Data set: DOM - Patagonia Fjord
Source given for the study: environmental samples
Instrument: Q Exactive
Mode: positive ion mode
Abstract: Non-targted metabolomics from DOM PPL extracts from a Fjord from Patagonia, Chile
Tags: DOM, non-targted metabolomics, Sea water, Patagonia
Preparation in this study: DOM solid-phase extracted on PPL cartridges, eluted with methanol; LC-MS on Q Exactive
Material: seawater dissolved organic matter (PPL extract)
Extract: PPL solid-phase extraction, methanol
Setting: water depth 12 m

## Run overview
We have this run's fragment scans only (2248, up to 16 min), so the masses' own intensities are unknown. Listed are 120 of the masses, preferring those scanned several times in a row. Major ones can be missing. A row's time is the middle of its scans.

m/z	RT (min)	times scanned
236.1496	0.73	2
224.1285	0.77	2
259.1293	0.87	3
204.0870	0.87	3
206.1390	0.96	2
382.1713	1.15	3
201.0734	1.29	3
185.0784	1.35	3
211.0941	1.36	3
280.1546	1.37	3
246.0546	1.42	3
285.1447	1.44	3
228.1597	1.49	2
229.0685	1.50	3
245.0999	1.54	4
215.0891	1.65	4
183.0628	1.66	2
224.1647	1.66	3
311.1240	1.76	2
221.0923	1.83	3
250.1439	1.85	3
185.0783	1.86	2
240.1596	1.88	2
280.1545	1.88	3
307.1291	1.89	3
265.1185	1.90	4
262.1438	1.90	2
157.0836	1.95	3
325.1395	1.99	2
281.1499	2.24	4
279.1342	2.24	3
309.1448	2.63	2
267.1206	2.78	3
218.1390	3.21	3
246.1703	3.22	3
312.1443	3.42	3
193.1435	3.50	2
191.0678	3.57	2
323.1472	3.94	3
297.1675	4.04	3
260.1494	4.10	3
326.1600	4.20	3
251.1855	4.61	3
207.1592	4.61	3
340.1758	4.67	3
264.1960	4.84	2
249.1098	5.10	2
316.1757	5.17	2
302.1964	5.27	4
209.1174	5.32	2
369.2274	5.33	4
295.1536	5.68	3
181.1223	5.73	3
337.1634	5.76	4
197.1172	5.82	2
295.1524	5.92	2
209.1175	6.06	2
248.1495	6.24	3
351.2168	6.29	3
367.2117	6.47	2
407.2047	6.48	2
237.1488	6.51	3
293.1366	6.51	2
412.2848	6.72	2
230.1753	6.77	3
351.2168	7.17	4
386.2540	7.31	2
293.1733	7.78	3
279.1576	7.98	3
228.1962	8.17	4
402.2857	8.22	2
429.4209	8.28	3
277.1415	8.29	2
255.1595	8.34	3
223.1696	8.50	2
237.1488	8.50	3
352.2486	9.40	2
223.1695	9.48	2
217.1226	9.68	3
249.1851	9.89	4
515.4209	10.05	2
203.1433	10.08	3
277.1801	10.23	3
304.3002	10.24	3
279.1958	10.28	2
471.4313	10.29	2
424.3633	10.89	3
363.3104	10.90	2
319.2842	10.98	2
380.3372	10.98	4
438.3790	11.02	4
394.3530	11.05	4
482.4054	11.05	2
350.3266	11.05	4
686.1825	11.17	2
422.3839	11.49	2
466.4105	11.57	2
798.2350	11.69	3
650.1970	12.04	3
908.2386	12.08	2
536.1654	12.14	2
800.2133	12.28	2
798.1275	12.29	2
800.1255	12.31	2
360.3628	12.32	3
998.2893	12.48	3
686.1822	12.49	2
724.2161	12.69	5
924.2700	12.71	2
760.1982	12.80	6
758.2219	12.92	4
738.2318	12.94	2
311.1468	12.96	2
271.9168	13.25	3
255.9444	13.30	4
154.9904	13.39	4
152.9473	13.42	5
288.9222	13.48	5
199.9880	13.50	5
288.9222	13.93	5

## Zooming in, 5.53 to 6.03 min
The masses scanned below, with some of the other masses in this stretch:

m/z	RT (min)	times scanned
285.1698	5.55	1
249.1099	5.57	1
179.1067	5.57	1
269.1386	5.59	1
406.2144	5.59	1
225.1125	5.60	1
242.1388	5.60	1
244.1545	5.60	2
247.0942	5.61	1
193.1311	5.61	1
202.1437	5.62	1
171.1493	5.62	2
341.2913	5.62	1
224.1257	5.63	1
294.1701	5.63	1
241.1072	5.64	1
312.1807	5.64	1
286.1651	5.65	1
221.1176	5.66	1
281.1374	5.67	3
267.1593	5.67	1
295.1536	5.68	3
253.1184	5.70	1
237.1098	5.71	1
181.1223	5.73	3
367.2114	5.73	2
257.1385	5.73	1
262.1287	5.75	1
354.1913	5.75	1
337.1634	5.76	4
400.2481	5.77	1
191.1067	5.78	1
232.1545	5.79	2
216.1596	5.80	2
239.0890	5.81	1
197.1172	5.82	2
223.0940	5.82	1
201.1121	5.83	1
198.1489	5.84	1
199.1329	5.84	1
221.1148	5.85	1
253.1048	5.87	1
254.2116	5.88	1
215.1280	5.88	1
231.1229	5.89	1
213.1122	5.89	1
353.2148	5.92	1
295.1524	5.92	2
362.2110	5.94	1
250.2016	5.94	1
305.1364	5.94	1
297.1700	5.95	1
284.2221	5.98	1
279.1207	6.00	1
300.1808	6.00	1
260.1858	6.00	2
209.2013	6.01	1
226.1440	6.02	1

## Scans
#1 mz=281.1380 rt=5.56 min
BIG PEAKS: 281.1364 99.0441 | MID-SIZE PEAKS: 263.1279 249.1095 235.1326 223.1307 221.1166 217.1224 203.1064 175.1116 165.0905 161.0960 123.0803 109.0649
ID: Neutral losses: H2O to 263.1279, CH2O2 to 235.1326, C2H4O2 to 221.1166, CH2O2 + H2O to 217.1224. By mass alone: 109.0649 C7H9O+, 99.0441 C5H7O2+.

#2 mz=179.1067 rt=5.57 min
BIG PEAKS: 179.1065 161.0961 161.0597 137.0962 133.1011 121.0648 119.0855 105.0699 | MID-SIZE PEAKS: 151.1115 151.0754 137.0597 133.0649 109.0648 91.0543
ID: C11H15O2+; most likely C11H14O2 as [M+H]+. No structure assigned.
Candidates, with the chance of each:
  Loliolide, CC1(C)CC(O)CC2(C)OC(=O)C=C12 as [M+H-H2O]+: 0.19
  4a,7-dimethyl-6,8a-dihydro-5H-chromen-2-one, CC1=CC2OC(=O)C=CC2(C)CC1 as [M+H]+: 0.04
  something else: 0.77
Peak formulas, by exact mass:
  91.0543 C7H7+ (C4H8O2 lost)
  105.0699 C8H9+ (C3H6O2 lost)
  109.0648 C7H9O+ (C4H6O lost)
  119.0855 C9H11+ (C2H4O2 lost)
  121.0648 C8H9O+ (C3H6O lost)
  133.0649 C9H9O+ (C2H6O lost)
  133.1011 C10H13+ (CH2O2 lost)
  137.0597 C8H9O2+ (C3H6 lost)
  137.0962 C9H13O+ (C2H2O lost)
  151.0754 C9H11O2+ (C2H4 lost)
  151.1115 C10H15O+ (CO lost)
  161.0961 C11H13O+ (H2O lost)
  179.1065 precursor

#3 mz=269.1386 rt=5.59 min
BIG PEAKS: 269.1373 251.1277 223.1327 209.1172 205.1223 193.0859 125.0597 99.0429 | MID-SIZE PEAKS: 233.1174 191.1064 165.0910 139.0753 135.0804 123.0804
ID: The ion is C14H21O5+. This scan alone may not settle the call.
Peak formulas, by exact mass:
  125.0597 C7H9O2+ (C7H12O3 lost)
  135.0804 C9H11O+ (C5H10O4 lost)
  139.0753 C8H11O2+ (C6H10O3 lost)
  165.0910 C10H13O2+ (C4H8O3 lost)
  191.1064 C12H15O2+ (C2H6O3 lost)
  193.0859 C11H13O3+ (C3H8O2 lost)
  205.1223 C13H17O2+ (CH2O2 + H2O lost)
  209.1172 C12H17O3+ (C2H4O2 lost)
  223.1327 C13H19O3+ (CH2O2 lost)
  233.1174 C14H17O3+ (2 H2O lost)
  251.1277 C14H19O4+ (H2O lost)
  269.1373 precursor

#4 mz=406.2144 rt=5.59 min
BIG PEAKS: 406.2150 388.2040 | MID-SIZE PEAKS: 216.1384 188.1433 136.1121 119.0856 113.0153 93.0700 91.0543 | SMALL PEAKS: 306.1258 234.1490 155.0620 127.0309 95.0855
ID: C23H33ClNO3+; most likely C23H32ClNO3 as [M+H]+. No structure assigned.
Candidates for C23H32ClNO3 [M+H]+, with the chance of each:
  halichlorine, CC1C=CC(O)C=C(Cl)CCOC(=O)C2=CCC3CCCC4(CCCC14)N3C2: 0.19
  something else: 0.81
Peak formulas, by exact mass:
  91.0543 C7H7+
  93.0700 C7H9+
  95.0855 C7H11+
  113.0153 C6H6Cl+
  119.0856 C9H11+
  127.0309 C7H8Cl+
  136.1121 C9H14N+
  155.0620 C9H12Cl+
  188.1433 C13H18N+
  216.1384 C14H18NO+ (C9H15ClO2 lost)
  234.1490 C14H20NO2+ (C9H13ClO lost)
  306.1258 C17H21ClNO2+ (C6H12O lost)
  388.2040 C23H31ClNO2+ (H2O lost)
  406.2150 precursor

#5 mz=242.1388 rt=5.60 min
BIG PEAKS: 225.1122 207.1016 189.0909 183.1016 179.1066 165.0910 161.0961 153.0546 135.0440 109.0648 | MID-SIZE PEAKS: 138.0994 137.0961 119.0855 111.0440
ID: The ion is C12H20NO4+.
Peak formulas, by exact mass:
  109.0648 C7H9O+ (C5H11NO3 lost)
  111.0440 C6H7O2+ (C6H13NO2 lost)
  119.0855 C9H11+ (C3H9NO4 lost)
  137.0961 C9H13O+ (C3H7NO3 lost)
  153.0546 C8H9O3+ (C4H11NO lost)
  161.0961 C11H13O+
  165.0910 C10H13O2+ (C2H7NO2 lost)
  179.1066 C11H15O2+ (CH5NO2 lost)
  183.1016 C10H15O3+ (C2H5NO lost)
  189.0909 C12H13O2+ (2 H2O + NH3 lost)
  207.1016 C12H15O3+ (H2O + NH3 lost)
  225.1122 C12H17O4+ (NH3 lost)

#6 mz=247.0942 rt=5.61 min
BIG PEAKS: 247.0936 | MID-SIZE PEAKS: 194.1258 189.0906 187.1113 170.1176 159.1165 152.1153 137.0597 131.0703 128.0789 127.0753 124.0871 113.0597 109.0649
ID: The ion is C12H16NaO4+. Another ion of the same compound would help confirm this.
Peak formulas, by exact mass:
  109.0649 C7H9O+ (C5H7NaO3 lost)
  113.0597 C6H9O2+ (C6H7NaO2 lost)
  127.0753 C7H11O2+ (C5H5NaO2 lost)
  131.0703 C6H11O3+ (C6H5NaO lost)
  137.0597 C8H9O2+ (C4H7NaO2 lost)
  189.0906 C12H13O2+
  247.0936 precursor

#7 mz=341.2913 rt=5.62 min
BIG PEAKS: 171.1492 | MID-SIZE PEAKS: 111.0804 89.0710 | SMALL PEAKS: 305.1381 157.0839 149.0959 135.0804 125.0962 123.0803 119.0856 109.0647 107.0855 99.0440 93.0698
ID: The ion at 171.1492 would be the monomer if this is a proton-bound dimer. Formula candidates: C18H37N4O2+ 0.43. By mass alone: 171.1492 C9H19N2O+, 111.0804 C7H11O+, 89.0710 C3H9N2O+.

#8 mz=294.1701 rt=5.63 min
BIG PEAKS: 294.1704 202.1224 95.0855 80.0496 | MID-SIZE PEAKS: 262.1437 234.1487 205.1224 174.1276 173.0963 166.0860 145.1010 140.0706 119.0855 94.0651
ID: The ion is C16H24NO4+.
Peak formulas, by exact mass:
  80.0496 C5H6N+
  94.0651 C6H8N+
  95.0855 C7H11+ (C9H13NO4 lost)
  119.0855 C9H11+ (C7H13NO4 lost)
  140.0706 C7H10NO2+ (C9H14O2 lost)
  145.1010 C11H13+ (C5H11NO4 lost)
  166.0860 C9H12NO2+ (C7H12O2 lost)
  173.0963 C12H13O+ (C4H11NO3 lost)
  174.1276 C12H16N+ (C4H8O4 lost)
  202.1224 C13H16NO+ (C3H8O3 lost)
  205.1224 C13H17O2+ (C3H7NO2 lost)
  234.1487 C14H20NO2+ (C2H4O2 lost)
  262.1437 C15H20NO3+ (CH4O lost)
  294.1704 precursor

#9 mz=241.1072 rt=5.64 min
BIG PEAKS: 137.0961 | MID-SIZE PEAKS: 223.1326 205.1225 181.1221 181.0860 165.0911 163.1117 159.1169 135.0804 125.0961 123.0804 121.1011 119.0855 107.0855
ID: C12H17O5+; most likely C12H16O5 as [M+H]+. No structure assigned.
Peak formulas, by exact mass:
  107.0855 C8H11+ (C4H6O5 lost)
  119.0855 C9H11+ (C3H6O5 lost)
  125.0961 C8H13O+ (C4H4O4 lost)
  135.0804 C9H11O+ (C3H6O4 lost)
  137.0961 C9H13O+ (C3H4O4 lost)
  163.1117 C11H15O+ (CH2O4 lost)
  165.0911 C10H13O2+ (C2H4O3 lost)
  181.0860 C10H13O3+ (C2H4O2 lost)

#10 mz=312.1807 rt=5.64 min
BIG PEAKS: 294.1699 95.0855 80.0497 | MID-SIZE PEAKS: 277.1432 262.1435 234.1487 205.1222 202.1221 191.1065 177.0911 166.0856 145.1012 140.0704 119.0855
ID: The ion is C16H26NO5+. Another ion of the same compound would help confirm this.
Peak formulas, by exact mass:
  80.0497 C5H6N+
  95.0855 C7H11+
  119.0855 C9H11+ (C7H15NO5 lost)
  140.0704 C7H10NO2+ (C9H16O3 lost)
  145.1012 C11H13+ (C5H13NO5 lost)
  166.0856 C9H12NO2+ (C7H14O3 lost)
  177.0911 C11H13O2+ (C5H13NO3 lost)
  191.1065 C12H15O2+ (C4H11NO3 lost)
  202.1221 C13H16NO+
  205.1222 C13H17O2+ (C3H9NO3 lost)
  234.1487 C14H20NO2+ (C2H6O3 lost)
  262.1435 C15H20NO3+
  277.1432 C16H21O4+ (H2O + NH3 lost)
  294.1699 C16H24NO4+ (H2O lost)

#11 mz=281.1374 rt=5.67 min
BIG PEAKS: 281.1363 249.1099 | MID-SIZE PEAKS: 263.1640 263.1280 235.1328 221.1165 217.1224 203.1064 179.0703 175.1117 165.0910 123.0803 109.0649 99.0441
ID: C13H22NaO5+; most likely C13H22O5 as [M+Na]+. No structure assigned.
Peak formulas, by exact mass:
  99.0441 C5H7O2+ (C8H15NaO3 lost)
  109.0649 C7H9O+ (C6H13NaO4 lost)
  165.0910 C10H13O2+
  175.1117 C12H15O+
  179.0703 C10H11O3+
  203.1064 C13H15O2+
  221.1165 C13H17O3+
  249.1099 C12H18NaO4+ (CH4O lost)
  281.1363 precursor

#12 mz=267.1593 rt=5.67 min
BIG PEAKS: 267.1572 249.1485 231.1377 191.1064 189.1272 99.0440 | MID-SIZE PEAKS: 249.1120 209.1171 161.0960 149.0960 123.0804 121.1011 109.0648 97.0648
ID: Neutral losses: H2O to 249.1485, 2 H2O to 231.1377. By mass alone: 149.0960 C10H13O+, 109.0648 C7H9O+, 99.0440 C5H7O2+, 97.0648 C6H9O+.

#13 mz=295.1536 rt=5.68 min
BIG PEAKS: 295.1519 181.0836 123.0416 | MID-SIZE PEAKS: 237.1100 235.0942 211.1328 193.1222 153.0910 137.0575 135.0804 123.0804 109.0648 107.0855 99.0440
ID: By mass alone: 153.0910 C9H13O2+, 135.0804 C9H11O+, 109.0648 C7H9O+, 107.0855 C8H11+, 99.0440 C5H7O2+.

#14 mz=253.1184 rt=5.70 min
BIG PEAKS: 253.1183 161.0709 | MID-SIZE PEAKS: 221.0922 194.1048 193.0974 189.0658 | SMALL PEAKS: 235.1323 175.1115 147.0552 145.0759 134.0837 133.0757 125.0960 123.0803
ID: C12H17N2O4+; most likely C12H16N2O4 as [M+H]+. No structure assigned.
Candidates for C12H16N2O4 [M+H]+, with the chance of each:
  methyl 3-[5-(3-methoxy-3-oxopropyl)pyrazin-2-yl]propanoate, COC(=O)CCc1cnc(CCC(=O)OC)cn1: 0.11
  something else: 0.89
Peak formulas, by exact mass:
  133.0757 C8H9N2+ (C4H8O4 lost)
  147.0552 C8H7N2O+ (C4H10O3 lost)
  161.0709 C9H9N2O+ (C3H8O3 lost)
  189.0658 C10H9N2O2+
  193.0974 C10H13N2O2+ (C2H4O2 lost)
  194.1048 C10H14N2O2+•
  221.0922 C11H13N2O3+ (CH4O lost)
  253.1183 precursor

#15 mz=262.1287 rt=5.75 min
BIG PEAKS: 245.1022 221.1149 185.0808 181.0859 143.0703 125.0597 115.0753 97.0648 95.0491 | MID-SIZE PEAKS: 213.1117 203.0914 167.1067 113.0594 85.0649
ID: The ion is C11H20NO6+.
Peak formulas, by exact mass:
  85.0649 C5H9O+ (C6H11NO5 lost)
  95.0491 C6H7O+ (C5H13NO5 lost)
  97.0648 C6H9O+ (C5H11NO5 lost)
  113.0594 C6H9O2+ (C5H11NO4 lost)
  115.0753 C6H11O2+ (C5H9NO4 lost)
  125.0597 C7H9O2+ (C4H11NO4 lost)
  143.0703 C7H11O3+ (C4H9NO3 lost)
  167.1067 C10H15O2+ (CH5NO4 lost)
  181.0859 C10H13O3+
  185.0808 C9H13O4+ (C2H7NO2 lost)
  203.0914 C9H15O5+ (C2H5NO lost)
  245.1022 C11H17O6+ (NH3 lost)

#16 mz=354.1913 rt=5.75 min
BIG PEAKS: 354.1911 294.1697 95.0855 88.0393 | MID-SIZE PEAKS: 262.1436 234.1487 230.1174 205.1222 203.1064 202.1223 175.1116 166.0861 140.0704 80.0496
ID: C18H28NO6+; most likely C18H27NO6 as [M+H]+. No structure assigned.
Candidates for C18H27NO6 [M+H]+, with the chance of each:
  COC(=O)CC1C(C(C)=CC=CC(C)C(=O)OC)CNC1C(=O)OC (in silico): 0.14
  something else: 0.86
Peak formulas, by exact mass:
  80.0496 C5H6N+
  88.0393 C3H6NO2+
  95.0855 C7H11+
  140.0704 C7H10NO2+
  166.0861 C9H12NO2+ (C9H16O4 lost)
  175.1116 C12H15O+ (C6H13NO5 lost)
  202.1223 C13H16NO+ (C5H12O5 lost)
  203.1064 C13H15O2+ (C5H13NO4 lost)
  205.1222 C13H17O2+ (C5H11NO4 lost)
  234.1487 C14H20NO2+ (C4H8O4 lost)
  262.1436 C15H20NO3+ (C3H8O3 lost)
  294.1697 C16H24NO4+ (C2H4O2 lost)
  354.1911 precursor

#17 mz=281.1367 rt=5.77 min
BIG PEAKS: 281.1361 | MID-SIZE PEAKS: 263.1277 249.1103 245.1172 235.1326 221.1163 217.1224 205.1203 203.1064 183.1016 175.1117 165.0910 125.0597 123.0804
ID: C13H22NaO5+; most likely C13H22O5 as [M+Na]+. No structure assigned. This scan alone may not settle the call.
Peak formulas, by exact mass:
  125.0597 C7H9O2+ (C6H13NaO3 lost)
  165.0910 C10H13O2+
  175.1117 C12H15O+
  183.1016 C10H15O3+ (C3H7NaO2 lost)
  203.1064 C13H15O2+
  205.1203 C11H18NaO2+ (C2H4O3 lost)
  221.1163 C13H17O3+
  249.1103 C12H18NaO4+ (CH4O lost)
  281.1361 precursor

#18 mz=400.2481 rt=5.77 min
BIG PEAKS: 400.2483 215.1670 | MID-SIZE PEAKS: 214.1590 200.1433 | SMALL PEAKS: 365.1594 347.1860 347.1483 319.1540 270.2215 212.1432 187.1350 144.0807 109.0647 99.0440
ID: Best ion formula, uncertain: C24H34NO4+.
Peak formulas, by exact mass:
  99.0440 C5H7O2+
  144.0807 C10H10N+
  200.1433 C14H18N+
  212.1432 C15H18N+ (C9H16O4 lost)
  214.1590 C15H20N+ (C9H14O4 lost)
  215.1670 C15H21N+•
  270.2215 C19H28N+ (C5H6O4 lost)
  400.2483 precursor

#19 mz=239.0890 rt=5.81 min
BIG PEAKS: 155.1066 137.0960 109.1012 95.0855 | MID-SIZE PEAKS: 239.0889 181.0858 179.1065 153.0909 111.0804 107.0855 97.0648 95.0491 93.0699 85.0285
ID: C10H16NaO5+; most likely C10H16O5 as [M+Na]+. No structure assigned. Another ion of the same compound would help confirm this.
Peak formulas, by exact mass:
  85.0285 C4H5O2+ (C6H11NaO3 lost)
  93.0699 C7H9+ (C3H7NaO5 lost)
  95.0491 C6H7O+ (C4H9NaO4 lost)
  95.0855 C7H11+ (C3H5NaO5 lost)
  97.0648 C6H9O+ (C4H7NaO4 lost)
  107.0855 C8H11+ (C2H5NaO5 lost)
  109.1012 C8H13+ (C2H3NaO5 lost)
  111.0804 C7H11O+ (C3H5NaO4 lost)
  137.0960 C9H13O+ (CH3NaO4 lost)
  153.0909 C9H13O2+ (CH3NaO3 lost)
  155.1066 C9H15O2+ (CHNaO3 lost)
  181.0858 C10H13O3+
  239.0889 precursor

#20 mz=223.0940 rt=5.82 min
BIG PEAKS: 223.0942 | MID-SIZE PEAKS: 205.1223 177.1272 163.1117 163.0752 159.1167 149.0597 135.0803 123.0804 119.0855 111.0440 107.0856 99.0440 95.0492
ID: C10H16NaO4+; most likely C10H16O4 as [M+Na]+. No structure assigned.
Peak formulas, by exact mass:
  95.0492 C6H7O+ (C4H9NaO3 lost)
  99.0440 C5H7O2+ (C5H9NaO2 lost)
  107.0856 C8H11+ (C2H5NaO4 lost)
  111.0440 C6H7O2+ (C4H9NaO2 lost)
  119.0855 C9H11+
  135.0803 C9H11O+
  149.0597 C9H9O2+
  163.0752 C10H11O2+
  223.0942 precursor

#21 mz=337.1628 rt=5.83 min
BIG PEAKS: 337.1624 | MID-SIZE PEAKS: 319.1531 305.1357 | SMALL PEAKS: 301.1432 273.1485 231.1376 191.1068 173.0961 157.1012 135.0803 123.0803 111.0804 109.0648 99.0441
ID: C16H26NaO6+; most likely C16H26O6 as [M+Na]+. No structure assigned.
Peak formulas, by exact mass:
  99.0441 C5H7O2+
  109.0648 C7H9O+
  111.0804 C7H11O+
  135.0803 C9H11O+
  157.1012 C12H13+
  173.0961 C12H13O+
  191.1068 C12H15O2+
  231.1376 C15H19O2+
  305.1357 C15H22NaO5+ (CH4O lost)
  337.1624 precursor

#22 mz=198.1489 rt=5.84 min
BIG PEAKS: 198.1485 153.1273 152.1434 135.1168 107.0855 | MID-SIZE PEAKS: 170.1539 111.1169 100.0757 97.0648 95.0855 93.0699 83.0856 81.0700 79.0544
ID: The ion is C11H20NO2+.
Peak formulas, by exact mass:
  79.0544 C6H7+ (C5H13NO2 lost)
  81.0700 C6H9+ (C5H11NO2 lost)
  83.0856 C6H11+ (C5H9NO2 lost)
  93.0699 C7H9+ (C4H11NO2 lost)
  95.0855 C7H11+ (C4H9NO2 lost)
  97.0648 C6H9O+ (C5H11NO lost)
  100.0757 C5H10NO+ (C6H10O lost)
  107.0855 C8H11+ (C3H9NO2 lost)
  111.1169 C8H15+ (C3H5NO2 lost)
  135.1168 C10H15+ (CH5NO2 lost)
  152.1434 C10H18N+ (CH2O2 lost)
  153.1273 C10H17O+ (CH3NO lost)
  170.1539 C10H20NO+ (CO lost)
  198.1485 precursor

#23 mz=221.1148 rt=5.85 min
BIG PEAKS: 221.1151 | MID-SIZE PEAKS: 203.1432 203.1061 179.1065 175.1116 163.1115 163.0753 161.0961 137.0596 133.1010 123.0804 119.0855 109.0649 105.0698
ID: C11H18NaO3+; most likely C11H18O3 as [M+Na]+. No structure assigned. This scan alone may not settle the call.
Peak formulas, by exact mass:
  105.0698 C8H9+
  109.0649 C7H9O+ (C4H9NaO2 lost)
  119.0855 C9H11+
  133.1010 C10H13+
  137.0596 C8H9O2+
  161.0961 C11H13O+
  163.1115 C11H15O+
  179.1065 C11H15O2+
  221.1151 precursor

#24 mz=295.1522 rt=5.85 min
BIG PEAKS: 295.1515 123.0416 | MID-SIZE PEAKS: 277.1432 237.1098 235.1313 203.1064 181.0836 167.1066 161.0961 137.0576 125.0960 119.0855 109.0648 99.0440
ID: Best ion formula, uncertain: C14H24NaO5+. This scan alone may not settle the call.
Peak formulas, by exact mass:
  99.0440 C5H7O2+ (C9H17NaO3 lost)
  109.0648 C7H9O+ (C7H15NaO4 lost)
  119.0855 C9H11+
  123.0416 C5H8NaO2+ (C9H16O3 lost)
  125.0960 C8H13O+ (C6H11NaO4 lost)
  137.0576 C6H10NaO2+ (C8H14O3 lost)
  161.0961 C11H13O+
  167.1066 C10H15O2+ (C4H9NaO3 lost)
  181.0836 C8H14NaO3+ (C6H10O2 lost)
  203.1064 C13H15O2+
  235.1313 C12H20NaO3+ (C2H4O2 lost)
  237.1098 C11H18NaO4+ (C3H6O lost)
  295.1515 precursor

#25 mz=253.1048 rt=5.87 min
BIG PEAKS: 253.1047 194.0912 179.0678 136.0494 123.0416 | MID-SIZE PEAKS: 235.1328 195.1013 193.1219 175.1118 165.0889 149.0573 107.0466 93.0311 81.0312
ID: C11H18NaO5+; most likely C11H18O5 as [M+Na]+. No structure assigned. Another ion of the same compound would help confirm this.
Peak formulas, by exact mass:
  81.0312 C3H6NaO+ (C8H12O4 lost)
  93.0311 C4H6NaO+ (C7H12O4 lost)
  107.0466 C5H8NaO+ (C6H10O4 lost)
  123.0416 C5H8NaO2+ (C6H10O3 lost)
  149.0573 C7H10NaO2+ (C4H8O3 lost)
  165.0889 C8H14NaO2+ (C3H4O3 lost)
  179.0678 C8H12NaO3+ (C3H6O2 lost)
  195.1013 C11H15O3+
  253.1047 precursor

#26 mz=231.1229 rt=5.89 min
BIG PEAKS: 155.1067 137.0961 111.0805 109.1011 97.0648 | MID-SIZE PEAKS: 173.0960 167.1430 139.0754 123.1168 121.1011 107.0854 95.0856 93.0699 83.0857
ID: Elutes with scan 25, and the two masses fit one molecule, C11H18O5, as [M+Na]+ there and [M+H]+ here. That would make the ion C11H19O5+.
Peak formulas, by exact mass:
  83.0857 C6H11+ (C5H8O5 lost)
  93.0699 C7H9+ (C4H10O5 lost)
  95.0856 C7H11+ (C4H8O5 lost)
  97.0648 C6H9O+ (C5H10O4 lost)
  107.0854 C8H11+ (C3H8O5 lost)
  109.1011 C8H13+ (C3H6O5 lost)
  111.0805 C7H11O+ (C4H8O4 lost)
  123.1168 C9H15+ (C2H4O5 lost)
  137.0961 C9H13O+ (C2H6O4 lost)
  139.0754 C8H11O2+ (C3H8O3 lost)
  155.1067 C9H15O2+ (C2H4O3 lost)

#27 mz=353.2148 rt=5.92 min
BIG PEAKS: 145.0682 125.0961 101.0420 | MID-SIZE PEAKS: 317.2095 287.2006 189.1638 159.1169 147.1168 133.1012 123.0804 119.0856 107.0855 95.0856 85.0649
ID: Formula candidates: C20H33O3S+ 0.44. By mass alone: 159.1169 C12H15+, 147.1168 C11H15+, 133.1012 C10H13+, 125.0961 C8H13O+, 119.0856 C9H11+, 107.0855 C8H11+, 95.0856 C7H11+, 85.0649 C5H9O+.

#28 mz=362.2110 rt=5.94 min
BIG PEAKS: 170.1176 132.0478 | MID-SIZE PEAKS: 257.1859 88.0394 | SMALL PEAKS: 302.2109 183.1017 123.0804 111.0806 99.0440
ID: Formula candidates: C16H32N3O4S+ 0.80. Top candidate: [M+H]+ of C16H31N3O4S. Assuming C16H32N3O4S+: assigned product ions: 257.1859 C13H25N2O3+, 170.1176 C9H16NO2+, 132.0478 C5H10NOS+, 88.0394 C3H6NO2+.

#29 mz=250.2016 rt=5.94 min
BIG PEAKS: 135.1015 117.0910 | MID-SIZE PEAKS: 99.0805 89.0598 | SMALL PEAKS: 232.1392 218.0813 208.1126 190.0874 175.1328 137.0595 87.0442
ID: Best ion formula, uncertain: C12H28NO4+.
Peak formulas, by exact mass:
  87.0442 C4H7O2+
  89.0598 C4H9O2+ (C8H19NO2 lost)
  99.0805 C6H11O+
  117.0910 C6H13O2+ (C6H15NO2 lost)
  135.1015 C6H15O3+ (C6H13NO lost)
  175.1328 C9H19O3+ (C3H9NO lost)

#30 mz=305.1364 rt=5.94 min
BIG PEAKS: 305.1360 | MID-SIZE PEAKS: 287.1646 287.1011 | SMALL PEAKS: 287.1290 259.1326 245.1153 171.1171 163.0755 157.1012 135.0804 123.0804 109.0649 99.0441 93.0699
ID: Best ion formula, uncertain: C15H22NaO5+.
Candidates for C15H22O5 [M+Na]+, with the chance of each:
  artemisinin, CC1CCC2C(C)C(=O)OC3OC4(C)CCC1C32OO4: 0.09
  Artemisinin G, CC(=O)OC1OC(=O)C(C)C2CCC(C)C3CCOC132: 0.03
  something else: 0.88
Peak formulas, by exact mass:
  93.0699 C7H9+
  99.0441 C5H7O2+
  109.0649 C7H9O+ (C8H13NaO4 lost)
  135.0804 C9H11O+ (C6H11NaO4 lost)
  157.1012 C12H13+
  163.0755 C10H11O2+ (C5H11NaO3 lost)
  171.1171 C13H15+
  245.1153 C13H18NaO3+ (C2H4O2 lost)
  305.1360 precursor

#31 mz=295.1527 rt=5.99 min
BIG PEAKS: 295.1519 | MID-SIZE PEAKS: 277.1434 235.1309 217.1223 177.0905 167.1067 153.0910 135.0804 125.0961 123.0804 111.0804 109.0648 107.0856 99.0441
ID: Best ion formula, uncertain: C14H24NaO5+. This scan alone may not settle the call.
Peak formulas, by exact mass:
  99.0441 C5H7O2+ (C9H17NaO3 lost)
  107.0856 C8H11+ (C6H13NaO5 lost)
  109.0648 C7H9O+ (C7H15NaO4 lost)
  111.0804 C7H11O+ (C7H13NaO4 lost)
  125.0961 C8H13O+ (C6H11NaO4 lost)
  135.0804 C9H11O+
  153.0910 C9H13O2+ (C5H11NaO3 lost)
  167.1067 C10H15O2+ (C4H9NaO3 lost)
  177.0905 C11H13O2+
  217.1223 C14H17O2+
  235.1309 C12H20NaO3+ (C2H4O2 lost)
  295.1519 precursor

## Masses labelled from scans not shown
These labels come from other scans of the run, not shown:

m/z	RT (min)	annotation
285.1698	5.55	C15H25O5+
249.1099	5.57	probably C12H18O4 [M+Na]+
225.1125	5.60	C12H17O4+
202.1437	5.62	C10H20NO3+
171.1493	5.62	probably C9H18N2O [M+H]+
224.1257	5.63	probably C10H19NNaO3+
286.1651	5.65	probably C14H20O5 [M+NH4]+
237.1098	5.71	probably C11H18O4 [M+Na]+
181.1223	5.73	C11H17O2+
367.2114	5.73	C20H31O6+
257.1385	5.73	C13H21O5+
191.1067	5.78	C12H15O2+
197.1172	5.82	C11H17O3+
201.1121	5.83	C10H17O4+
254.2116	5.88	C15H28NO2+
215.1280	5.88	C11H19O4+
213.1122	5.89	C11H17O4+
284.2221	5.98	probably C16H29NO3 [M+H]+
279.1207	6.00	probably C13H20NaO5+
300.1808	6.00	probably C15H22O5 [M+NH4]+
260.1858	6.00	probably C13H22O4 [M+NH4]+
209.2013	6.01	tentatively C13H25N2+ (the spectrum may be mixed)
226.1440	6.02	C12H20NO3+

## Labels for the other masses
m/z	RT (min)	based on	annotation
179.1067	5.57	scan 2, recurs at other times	probably C11H14O2 [M+H]+ (perhaps background, or a peak's tail)
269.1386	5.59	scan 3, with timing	probably [M+H]+ of the molecule that gives 286.1651 (C14H20O5)
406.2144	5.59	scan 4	probably C23H32ClNO3 [M+H]+
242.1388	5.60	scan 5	C12H20NO4+
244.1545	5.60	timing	probably [M+NH4]+ of the molecule that gives 249.1099 (C12H18O4)
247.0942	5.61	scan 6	probably C12H16NaO4+
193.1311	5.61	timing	probably [M+Na]+ of the molecule that gives 171.1493 (C9H18N2O)
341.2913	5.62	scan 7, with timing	probably [2M+H]+ of the molecule that gives 171.1493 (C9H18N2O)
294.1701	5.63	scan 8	C16H24NO4+
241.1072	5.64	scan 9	probably C12H16O5 [M+H]+
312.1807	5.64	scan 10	probably C16H26NO5+
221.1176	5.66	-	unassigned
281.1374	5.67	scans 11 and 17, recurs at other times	probably C13H22O5 [M+Na]+ (perhaps background, or a peak's tail)
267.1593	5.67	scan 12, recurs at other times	unassigned (perhaps background, or a peak's tail)
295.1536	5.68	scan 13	unassigned
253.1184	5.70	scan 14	probably C12H16N2O4 [M+H]+
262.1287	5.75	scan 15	C11H20NO6+
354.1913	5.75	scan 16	probably C18H27NO6 [M+H]+
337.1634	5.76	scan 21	probably C16H26O6 [M+Na]+
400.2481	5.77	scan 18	tentatively C24H34NO4+
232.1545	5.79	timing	probably [M+NH4]+ of the molecule that gives 237.1098 (C11H18O4)
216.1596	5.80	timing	probably [M+NH4]+ of the molecule that gives 221.1148 (C11H18O3)
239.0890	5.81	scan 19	probably C10H16O5 [M+Na]+
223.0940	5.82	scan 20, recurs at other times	probably C10H16O4 [M+Na]+ (perhaps background, or a peak's tail)
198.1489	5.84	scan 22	C11H20NO2+
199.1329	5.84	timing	probably [M+H]+ of the molecule that gives 221.1148 (C11H18O3)
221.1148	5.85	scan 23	probably C11H18O3 [M+Na]+
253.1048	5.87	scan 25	probably C11H18O5 [M+Na]+
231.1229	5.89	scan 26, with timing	probably [M+H]+ of the molecule that gives 253.1048 (C11H18O5)
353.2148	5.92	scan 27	unassigned
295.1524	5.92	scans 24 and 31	tentatively C14H24NaO5+
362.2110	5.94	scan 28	unassigned
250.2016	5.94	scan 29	tentatively C12H28NO4+
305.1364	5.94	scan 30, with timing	probably [M+Na]+ of the molecule that gives 300.1808 (C15H22O5)
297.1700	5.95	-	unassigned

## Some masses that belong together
- At 5.57 min, 2 masses probably come from one molecule, C12H18O4: 249.1099 [M+Na]+ and 244.1545 [M+NH4]+.
- At 5.62 min, 3 masses probably come from one molecule, C9H18N2O: 171.1493 [M+H]+, 193.1311 [M+Na]+ and 341.2913 [2M+H]+.
- At 5.65 min, 2 masses probably come from one molecule, C14H20O5: 286.1651 [M+NH4]+ and 269.1386 [M+H]+.
- At 5.71 min, 2 masses probably come from one molecule, C11H18O4: 237.1098 [M+Na]+ and 232.1545 [M+NH4]+.
- At 5.85 min, 3 masses probably come from one molecule, C11H18O3: 221.1148 [M+Na]+, 199.1329 [M+H]+ and 216.1596 [M+NH4]+.
- At 5.87 min, 2 masses probably come from one molecule, C11H18O5: 253.1048 [M+Na]+ and 231.1229 [M+H]+.
- At 6.00 min, 2 masses probably come from one molecule, C15H22O5: 300.1808 [M+NH4]+ and 305.1364 [M+Na]+.